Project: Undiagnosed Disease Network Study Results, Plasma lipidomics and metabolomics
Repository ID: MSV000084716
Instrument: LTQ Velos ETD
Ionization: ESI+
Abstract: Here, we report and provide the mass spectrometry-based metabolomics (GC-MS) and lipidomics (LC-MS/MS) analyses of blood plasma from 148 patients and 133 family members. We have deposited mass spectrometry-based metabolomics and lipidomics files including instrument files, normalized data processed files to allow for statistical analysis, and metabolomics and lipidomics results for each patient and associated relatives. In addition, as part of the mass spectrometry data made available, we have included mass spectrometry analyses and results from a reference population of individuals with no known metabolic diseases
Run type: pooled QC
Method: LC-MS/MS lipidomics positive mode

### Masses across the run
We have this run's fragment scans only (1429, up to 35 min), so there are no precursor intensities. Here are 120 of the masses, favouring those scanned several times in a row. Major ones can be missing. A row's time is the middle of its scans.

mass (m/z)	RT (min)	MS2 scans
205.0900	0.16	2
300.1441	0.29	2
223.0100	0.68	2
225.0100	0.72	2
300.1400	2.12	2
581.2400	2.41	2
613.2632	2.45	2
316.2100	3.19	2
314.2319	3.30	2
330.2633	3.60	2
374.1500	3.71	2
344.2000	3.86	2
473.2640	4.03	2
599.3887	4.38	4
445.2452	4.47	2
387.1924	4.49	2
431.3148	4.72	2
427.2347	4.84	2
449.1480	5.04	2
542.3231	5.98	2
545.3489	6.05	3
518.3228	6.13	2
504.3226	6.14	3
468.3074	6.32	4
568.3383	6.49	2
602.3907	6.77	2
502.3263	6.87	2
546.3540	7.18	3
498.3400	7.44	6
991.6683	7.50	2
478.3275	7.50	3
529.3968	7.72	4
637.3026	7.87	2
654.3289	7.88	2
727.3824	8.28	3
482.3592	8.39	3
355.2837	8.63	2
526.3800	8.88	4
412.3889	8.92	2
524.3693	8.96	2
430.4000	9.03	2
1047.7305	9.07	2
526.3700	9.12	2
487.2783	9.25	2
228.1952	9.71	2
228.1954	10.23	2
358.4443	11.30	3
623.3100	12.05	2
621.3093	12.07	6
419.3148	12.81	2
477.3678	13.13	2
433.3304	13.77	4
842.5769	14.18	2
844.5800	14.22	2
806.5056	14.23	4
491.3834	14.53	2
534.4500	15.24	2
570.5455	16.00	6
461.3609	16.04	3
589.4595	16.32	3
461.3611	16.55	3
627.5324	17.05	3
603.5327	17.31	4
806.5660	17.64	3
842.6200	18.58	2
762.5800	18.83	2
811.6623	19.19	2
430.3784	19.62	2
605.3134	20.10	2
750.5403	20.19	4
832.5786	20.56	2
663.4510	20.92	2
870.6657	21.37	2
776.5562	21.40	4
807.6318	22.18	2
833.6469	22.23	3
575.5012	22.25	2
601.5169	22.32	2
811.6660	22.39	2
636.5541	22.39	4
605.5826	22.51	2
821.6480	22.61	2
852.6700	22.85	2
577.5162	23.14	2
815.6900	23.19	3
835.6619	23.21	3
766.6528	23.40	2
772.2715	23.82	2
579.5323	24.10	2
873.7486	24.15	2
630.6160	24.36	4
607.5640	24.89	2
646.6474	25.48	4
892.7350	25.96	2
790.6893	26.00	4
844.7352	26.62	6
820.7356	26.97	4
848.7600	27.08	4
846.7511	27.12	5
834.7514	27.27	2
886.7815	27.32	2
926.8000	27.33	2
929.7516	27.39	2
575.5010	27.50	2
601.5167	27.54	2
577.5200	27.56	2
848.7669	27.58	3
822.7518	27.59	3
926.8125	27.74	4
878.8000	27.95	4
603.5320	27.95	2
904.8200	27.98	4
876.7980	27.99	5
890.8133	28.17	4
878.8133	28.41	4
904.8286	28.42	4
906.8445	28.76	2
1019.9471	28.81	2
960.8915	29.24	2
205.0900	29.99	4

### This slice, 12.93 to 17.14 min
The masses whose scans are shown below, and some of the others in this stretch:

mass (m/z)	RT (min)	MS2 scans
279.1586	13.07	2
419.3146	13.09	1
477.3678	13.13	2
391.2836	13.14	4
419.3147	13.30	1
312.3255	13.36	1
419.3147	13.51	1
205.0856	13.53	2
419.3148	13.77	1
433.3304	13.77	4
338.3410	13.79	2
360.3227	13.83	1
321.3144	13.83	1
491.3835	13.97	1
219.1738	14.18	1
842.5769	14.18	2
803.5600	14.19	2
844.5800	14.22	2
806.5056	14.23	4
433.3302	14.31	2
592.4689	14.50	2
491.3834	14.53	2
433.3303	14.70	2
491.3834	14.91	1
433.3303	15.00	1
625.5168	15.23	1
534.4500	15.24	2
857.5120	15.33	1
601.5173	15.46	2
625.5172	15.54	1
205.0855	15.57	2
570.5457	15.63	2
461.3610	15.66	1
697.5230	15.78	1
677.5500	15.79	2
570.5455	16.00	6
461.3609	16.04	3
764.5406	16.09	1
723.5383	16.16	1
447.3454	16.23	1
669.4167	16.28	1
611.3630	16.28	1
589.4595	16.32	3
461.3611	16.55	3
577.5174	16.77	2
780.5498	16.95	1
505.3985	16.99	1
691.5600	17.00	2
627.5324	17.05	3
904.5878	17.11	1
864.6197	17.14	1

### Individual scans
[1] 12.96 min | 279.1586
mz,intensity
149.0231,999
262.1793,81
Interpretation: C16H23O4+; most likely C16H22O4 as [M+H]+. No structure assigned. (p = 0.98).
Assigned peaks: 149.0231 C8H5O3+

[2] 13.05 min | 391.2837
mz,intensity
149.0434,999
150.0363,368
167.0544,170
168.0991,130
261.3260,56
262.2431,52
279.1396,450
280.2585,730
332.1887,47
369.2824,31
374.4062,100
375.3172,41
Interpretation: Best ion formula, uncertain: C24H39O4+. This scan alone may not settle the call. Much of the strong signal is not assigned to this ion.

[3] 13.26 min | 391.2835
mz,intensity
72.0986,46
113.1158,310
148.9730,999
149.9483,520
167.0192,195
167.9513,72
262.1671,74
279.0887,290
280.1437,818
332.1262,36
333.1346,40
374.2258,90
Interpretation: Best ion formula, uncertain: C24H39O4+. This scan alone may not settle the call. Much of the strong signal is not assigned to this ion.

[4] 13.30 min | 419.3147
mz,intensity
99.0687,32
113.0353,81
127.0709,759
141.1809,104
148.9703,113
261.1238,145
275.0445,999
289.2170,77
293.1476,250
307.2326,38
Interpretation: The ion is C26H43O4+. This scan alone may not settle the call. Much of the strong signal is not assigned to this ion.

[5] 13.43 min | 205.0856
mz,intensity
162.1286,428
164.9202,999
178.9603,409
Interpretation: Reads as inorganic or metal-containing ion. This scan alone may not settle the call. (p = 0.78)

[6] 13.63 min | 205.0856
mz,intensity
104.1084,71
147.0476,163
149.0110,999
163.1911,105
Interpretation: Best ion formula, uncertain: C12H13O3+. This scan alone may not settle the call. Much of the strong signal is not assigned to this ion.

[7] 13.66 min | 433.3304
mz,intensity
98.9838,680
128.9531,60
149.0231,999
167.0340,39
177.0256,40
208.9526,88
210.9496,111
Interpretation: Best ion formula, uncertain: C27H45O4+. (p = 0.58).
Candidates for C27H44O4 [M+H]+, with the chance of each: 2-O-decyl 1-O-nonyl benzene-1,2-dicarboxylate, CCCCCCCCCCOC(=O)c1ccccc1C(=O)OCCCCCCCCC, p=0.16 | other, p=0.84
Assigned peaks: 149.0231 C8H5O3+

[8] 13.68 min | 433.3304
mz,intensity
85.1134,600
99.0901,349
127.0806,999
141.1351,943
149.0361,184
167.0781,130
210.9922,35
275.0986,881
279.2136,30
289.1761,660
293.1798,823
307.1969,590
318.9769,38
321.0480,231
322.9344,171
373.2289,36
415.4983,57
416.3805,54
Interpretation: Best ion formula, uncertain: C27H45O4+. This scan alone may not settle the call. Much of the strong signal is not assigned to this ion.

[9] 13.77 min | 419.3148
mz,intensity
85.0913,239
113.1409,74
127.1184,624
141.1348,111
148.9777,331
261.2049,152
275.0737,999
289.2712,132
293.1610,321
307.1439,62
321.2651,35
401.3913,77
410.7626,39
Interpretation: Best ion formula, uncertain: C26H43O4+. This scan alone may not settle the call. Much of the strong signal is not assigned to this ion.

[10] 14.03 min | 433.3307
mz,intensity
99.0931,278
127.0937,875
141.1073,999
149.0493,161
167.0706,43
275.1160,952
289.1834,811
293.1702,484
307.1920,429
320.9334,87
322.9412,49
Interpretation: Best ion formula, uncertain: C27H45O4+. This scan alone may not settle the call. Much of the strong signal is not assigned to this ion.

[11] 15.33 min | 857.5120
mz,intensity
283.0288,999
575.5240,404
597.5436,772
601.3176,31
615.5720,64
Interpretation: Best ion formula, uncertain: C43H79NaO13P+. This scan alone may not settle the call. (p = 0.84).
Assigned peaks: 575.5240 C34H71O6+ | 597.5436 C37H73O5+ | 615.5720 C41H75O3+

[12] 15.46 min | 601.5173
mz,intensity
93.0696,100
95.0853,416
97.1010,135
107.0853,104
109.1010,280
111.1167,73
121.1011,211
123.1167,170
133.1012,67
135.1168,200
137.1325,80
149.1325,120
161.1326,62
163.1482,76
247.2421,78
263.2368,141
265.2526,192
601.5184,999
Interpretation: C39H69O4+; most likely C39H70O5 as [M+H-H2O]+. No structure assigned. (p = 0.84).
Assigned peaks: 93.0696 C7H9+ | 95.0853 C7H11+ | 97.1010 C7H13+ | 107.0853 C8H11+ | 109.1010 C8H13+ | 111.1167 C8H15+ | 121.1011 C9H13+ | 123.1167 C9H15+ | 133.1012 C10H13+ | 135.1168 C10H15+ | 137.1325 C10H17+ | 149.1325 C11H17+ | 161.1326 C12H17+ | 163.1482 C12H19+ | 247.2421 C18H31+ | 263.2368 C18H31O+ | 265.2526 C18H33O+ | 601.5184 C39H69O4+ precursor

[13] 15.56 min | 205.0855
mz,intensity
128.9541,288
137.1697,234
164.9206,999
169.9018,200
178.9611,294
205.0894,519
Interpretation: Reads as inorganic or metal-containing ion. This scan alone may not settle the call. (p = 0.78)

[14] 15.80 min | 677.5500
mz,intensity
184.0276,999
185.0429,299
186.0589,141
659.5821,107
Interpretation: Reads as inorganic or metal-containing ion. This scan alone may not settle the call. (p = 0.70)

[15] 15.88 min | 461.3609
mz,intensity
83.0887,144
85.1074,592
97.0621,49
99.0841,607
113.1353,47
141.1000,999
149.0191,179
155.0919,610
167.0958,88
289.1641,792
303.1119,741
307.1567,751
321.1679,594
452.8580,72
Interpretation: The ion is C29H49O4+. This scan alone may not settle the call. Much of the strong signal is not assigned to this ion.

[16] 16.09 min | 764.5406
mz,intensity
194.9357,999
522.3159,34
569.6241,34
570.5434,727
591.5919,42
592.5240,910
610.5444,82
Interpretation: Best ion formula, uncertain: C40H79NO10P+. This scan alone may not settle the call. (p = 0.71).
Assigned peaks: 570.5434 C35H72NO4+

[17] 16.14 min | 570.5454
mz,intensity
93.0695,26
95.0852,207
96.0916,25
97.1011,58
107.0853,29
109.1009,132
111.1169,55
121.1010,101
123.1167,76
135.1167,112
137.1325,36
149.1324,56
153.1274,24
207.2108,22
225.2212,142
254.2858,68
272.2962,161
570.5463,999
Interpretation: By mass alone: 153.1274 C10H17O+, 149.1324 C11H17+, 137.1325 C10H17+, 135.1167 C10H15+, 123.1167 C9H15+, 121.1010 C9H13+, 111.1169 C8H15+, 109.1009 C8H13+, 107.0853 C8H11+, 97.1011 C7H13+, 95.0852 C7H11+, 93.0695 C7H9+. Formula: undetermined. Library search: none.

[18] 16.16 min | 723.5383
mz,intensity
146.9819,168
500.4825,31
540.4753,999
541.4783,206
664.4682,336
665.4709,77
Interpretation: Tentatively the lipid SM 34:2;O2 (C39H77N2O6P, [M+Na]+). (p = 0.53).
Assigned peaks: 146.9819 C2H5NaO4P+ | 664.4682 C36H68NNaO6P+ (loss of C3H9N)

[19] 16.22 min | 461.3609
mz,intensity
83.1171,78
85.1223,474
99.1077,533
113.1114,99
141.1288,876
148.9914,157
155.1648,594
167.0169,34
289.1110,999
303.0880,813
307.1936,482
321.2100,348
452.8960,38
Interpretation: Best ion formula, uncertain: C29H49O4+. This scan alone may not settle the call. Much of the strong signal is not assigned to this ion.

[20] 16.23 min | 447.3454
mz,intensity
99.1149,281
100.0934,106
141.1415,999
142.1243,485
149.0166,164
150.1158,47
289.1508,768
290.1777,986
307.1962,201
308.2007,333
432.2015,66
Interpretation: Best ion formula, uncertain: C28H47O4+. This scan alone may not settle the call. Much of the strong signal is not assigned to this ion.

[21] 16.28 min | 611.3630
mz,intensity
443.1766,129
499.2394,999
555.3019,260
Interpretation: Best ion formula, uncertain: C40H52O3P+. (p = 0.66). Likely class: Benzene and substituted derivatives.
Candidates for C40H51O3P [M+H]+, with the chance of each: CC(C)(C)c1ccc(OP(Oc2ccc(-c3ccccc3)cc2)Oc2ccc(C(C)(C)C)cc2C(C)(C)C)c(C(C)(C)C)c1 (in silico), p=0.10 | other, p=0.90
Assigned peaks: 443.1766 C28H28O3P+ | 499.2394 C32H36O3P+ | 555.3019 C36H44O3P+ (loss of C4H8)

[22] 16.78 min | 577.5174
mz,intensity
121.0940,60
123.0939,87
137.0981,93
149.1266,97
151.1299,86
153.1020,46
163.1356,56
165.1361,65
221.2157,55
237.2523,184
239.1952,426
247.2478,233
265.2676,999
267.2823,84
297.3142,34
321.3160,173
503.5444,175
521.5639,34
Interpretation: Best ion formula, uncertain: C37H69O4+. Much of the strong signal is not assigned to this ion.

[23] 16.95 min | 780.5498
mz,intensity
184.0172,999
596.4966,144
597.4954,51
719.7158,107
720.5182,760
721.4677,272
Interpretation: Best ion formula, uncertain: C44H79NO8P+.

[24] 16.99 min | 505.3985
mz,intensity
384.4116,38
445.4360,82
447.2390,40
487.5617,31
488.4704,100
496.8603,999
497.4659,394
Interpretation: Best ion formula, uncertain: C30H53N2O4+. This scan alone may not settle the call. Much of the strong signal is not assigned to this ion.

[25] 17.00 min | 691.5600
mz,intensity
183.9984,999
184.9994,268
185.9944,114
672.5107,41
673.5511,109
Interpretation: Reads as inorganic or metal-containing ion. This scan alone may not settle the call. (p = 0.58)

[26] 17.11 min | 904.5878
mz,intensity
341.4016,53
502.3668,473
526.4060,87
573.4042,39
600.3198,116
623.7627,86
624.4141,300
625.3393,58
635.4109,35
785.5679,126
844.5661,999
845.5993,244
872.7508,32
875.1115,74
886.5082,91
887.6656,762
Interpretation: Best ion formula, uncertain: C47H87NO13P+. (p = 0.59).
Assigned peaks: 502.3668 C27H53NO5P+ | 624.4141 C35H61O7P+• | 785.5679 C44H82O9P+ | 844.5661 C45H83NO11P+ (loss of C2H4O2)

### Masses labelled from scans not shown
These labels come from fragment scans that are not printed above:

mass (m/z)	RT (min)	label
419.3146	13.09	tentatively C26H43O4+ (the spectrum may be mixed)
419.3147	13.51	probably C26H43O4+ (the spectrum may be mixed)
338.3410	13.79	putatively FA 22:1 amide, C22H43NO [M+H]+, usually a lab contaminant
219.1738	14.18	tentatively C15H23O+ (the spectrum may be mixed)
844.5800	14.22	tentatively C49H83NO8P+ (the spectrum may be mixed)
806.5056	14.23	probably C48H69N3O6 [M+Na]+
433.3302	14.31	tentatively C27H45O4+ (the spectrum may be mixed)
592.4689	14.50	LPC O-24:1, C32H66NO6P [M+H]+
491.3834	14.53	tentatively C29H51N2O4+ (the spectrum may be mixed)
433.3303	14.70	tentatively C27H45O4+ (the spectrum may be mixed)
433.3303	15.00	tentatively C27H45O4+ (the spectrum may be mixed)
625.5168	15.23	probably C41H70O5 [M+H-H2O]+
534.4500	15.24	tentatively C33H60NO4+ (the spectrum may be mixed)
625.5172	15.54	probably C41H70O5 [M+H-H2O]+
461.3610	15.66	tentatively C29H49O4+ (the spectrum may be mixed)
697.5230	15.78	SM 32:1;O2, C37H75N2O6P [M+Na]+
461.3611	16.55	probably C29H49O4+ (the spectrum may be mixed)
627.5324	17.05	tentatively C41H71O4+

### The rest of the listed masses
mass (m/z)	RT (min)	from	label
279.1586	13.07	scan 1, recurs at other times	probably C16H22O4 [M+H]+ (perhaps background, or a peak's tail)
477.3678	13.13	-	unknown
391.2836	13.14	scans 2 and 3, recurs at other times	tentatively C24H39O4+ (the spectrum may be mixed) (perhaps background, or a peak's tail)
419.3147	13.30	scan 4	probably C26H43O4+ (the spectrum may be mixed)
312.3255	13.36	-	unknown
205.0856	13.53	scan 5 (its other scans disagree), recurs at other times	probably an inorganic or metal-containing ion (perhaps background, or a peak's tail)
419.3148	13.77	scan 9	tentatively C26H43O4+ (the spectrum may be mixed)
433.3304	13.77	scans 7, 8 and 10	tentatively C27H45O4+
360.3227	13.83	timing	probably [M+Na]+ of the molecule that gives 338.3410 (putatively FA 22:1 amide), usually a lab contaminant
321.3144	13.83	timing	probably [M+H-NH3]+ of the molecule that gives 338.3410 (putatively FA 22:1 amide), usually a lab contaminant
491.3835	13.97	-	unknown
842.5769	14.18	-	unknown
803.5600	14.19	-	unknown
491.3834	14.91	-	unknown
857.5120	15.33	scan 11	tentatively C43H79NaO13P+
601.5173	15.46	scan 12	probably C39H70O5 [M+H-H2O]+
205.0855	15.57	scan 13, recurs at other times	probably an inorganic or metal-containing ion (perhaps background, or a peak's tail)
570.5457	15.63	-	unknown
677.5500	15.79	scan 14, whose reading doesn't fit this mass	unknown
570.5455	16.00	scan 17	unknown
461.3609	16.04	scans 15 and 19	probably C29H49O4+ (the spectrum may be mixed)
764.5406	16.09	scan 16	tentatively C40H79NO10P+
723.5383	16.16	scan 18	tentatively SM 34:2;O2, C39H77N2O6P [M+Na]+
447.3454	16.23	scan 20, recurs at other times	tentatively C28H47O4+ (the spectrum may be mixed) (perhaps background, or a peak's tail)
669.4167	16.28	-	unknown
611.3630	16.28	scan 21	tentatively C40H52O3P+
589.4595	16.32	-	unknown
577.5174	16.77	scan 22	tentatively C37H69O4+ (the spectrum may be mixed)
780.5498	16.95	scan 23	tentatively C44H79NO8P+
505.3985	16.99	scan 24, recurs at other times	tentatively C30H53N2O4+ (the spectrum may be mixed) (perhaps background, or a peak's tail)
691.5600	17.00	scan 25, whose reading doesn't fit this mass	unknown
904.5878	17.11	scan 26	tentatively C47H87NO13P+
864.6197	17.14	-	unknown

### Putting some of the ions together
- At 13.79 min, 3 masses probably come from one molecule, putatively FA 22:1 amide (C22H43NO), usually a lab contaminant: 338.3410 [M+H]+, 360.3227 [M+Na]+ and 321.3144 [M+H-NH3]+.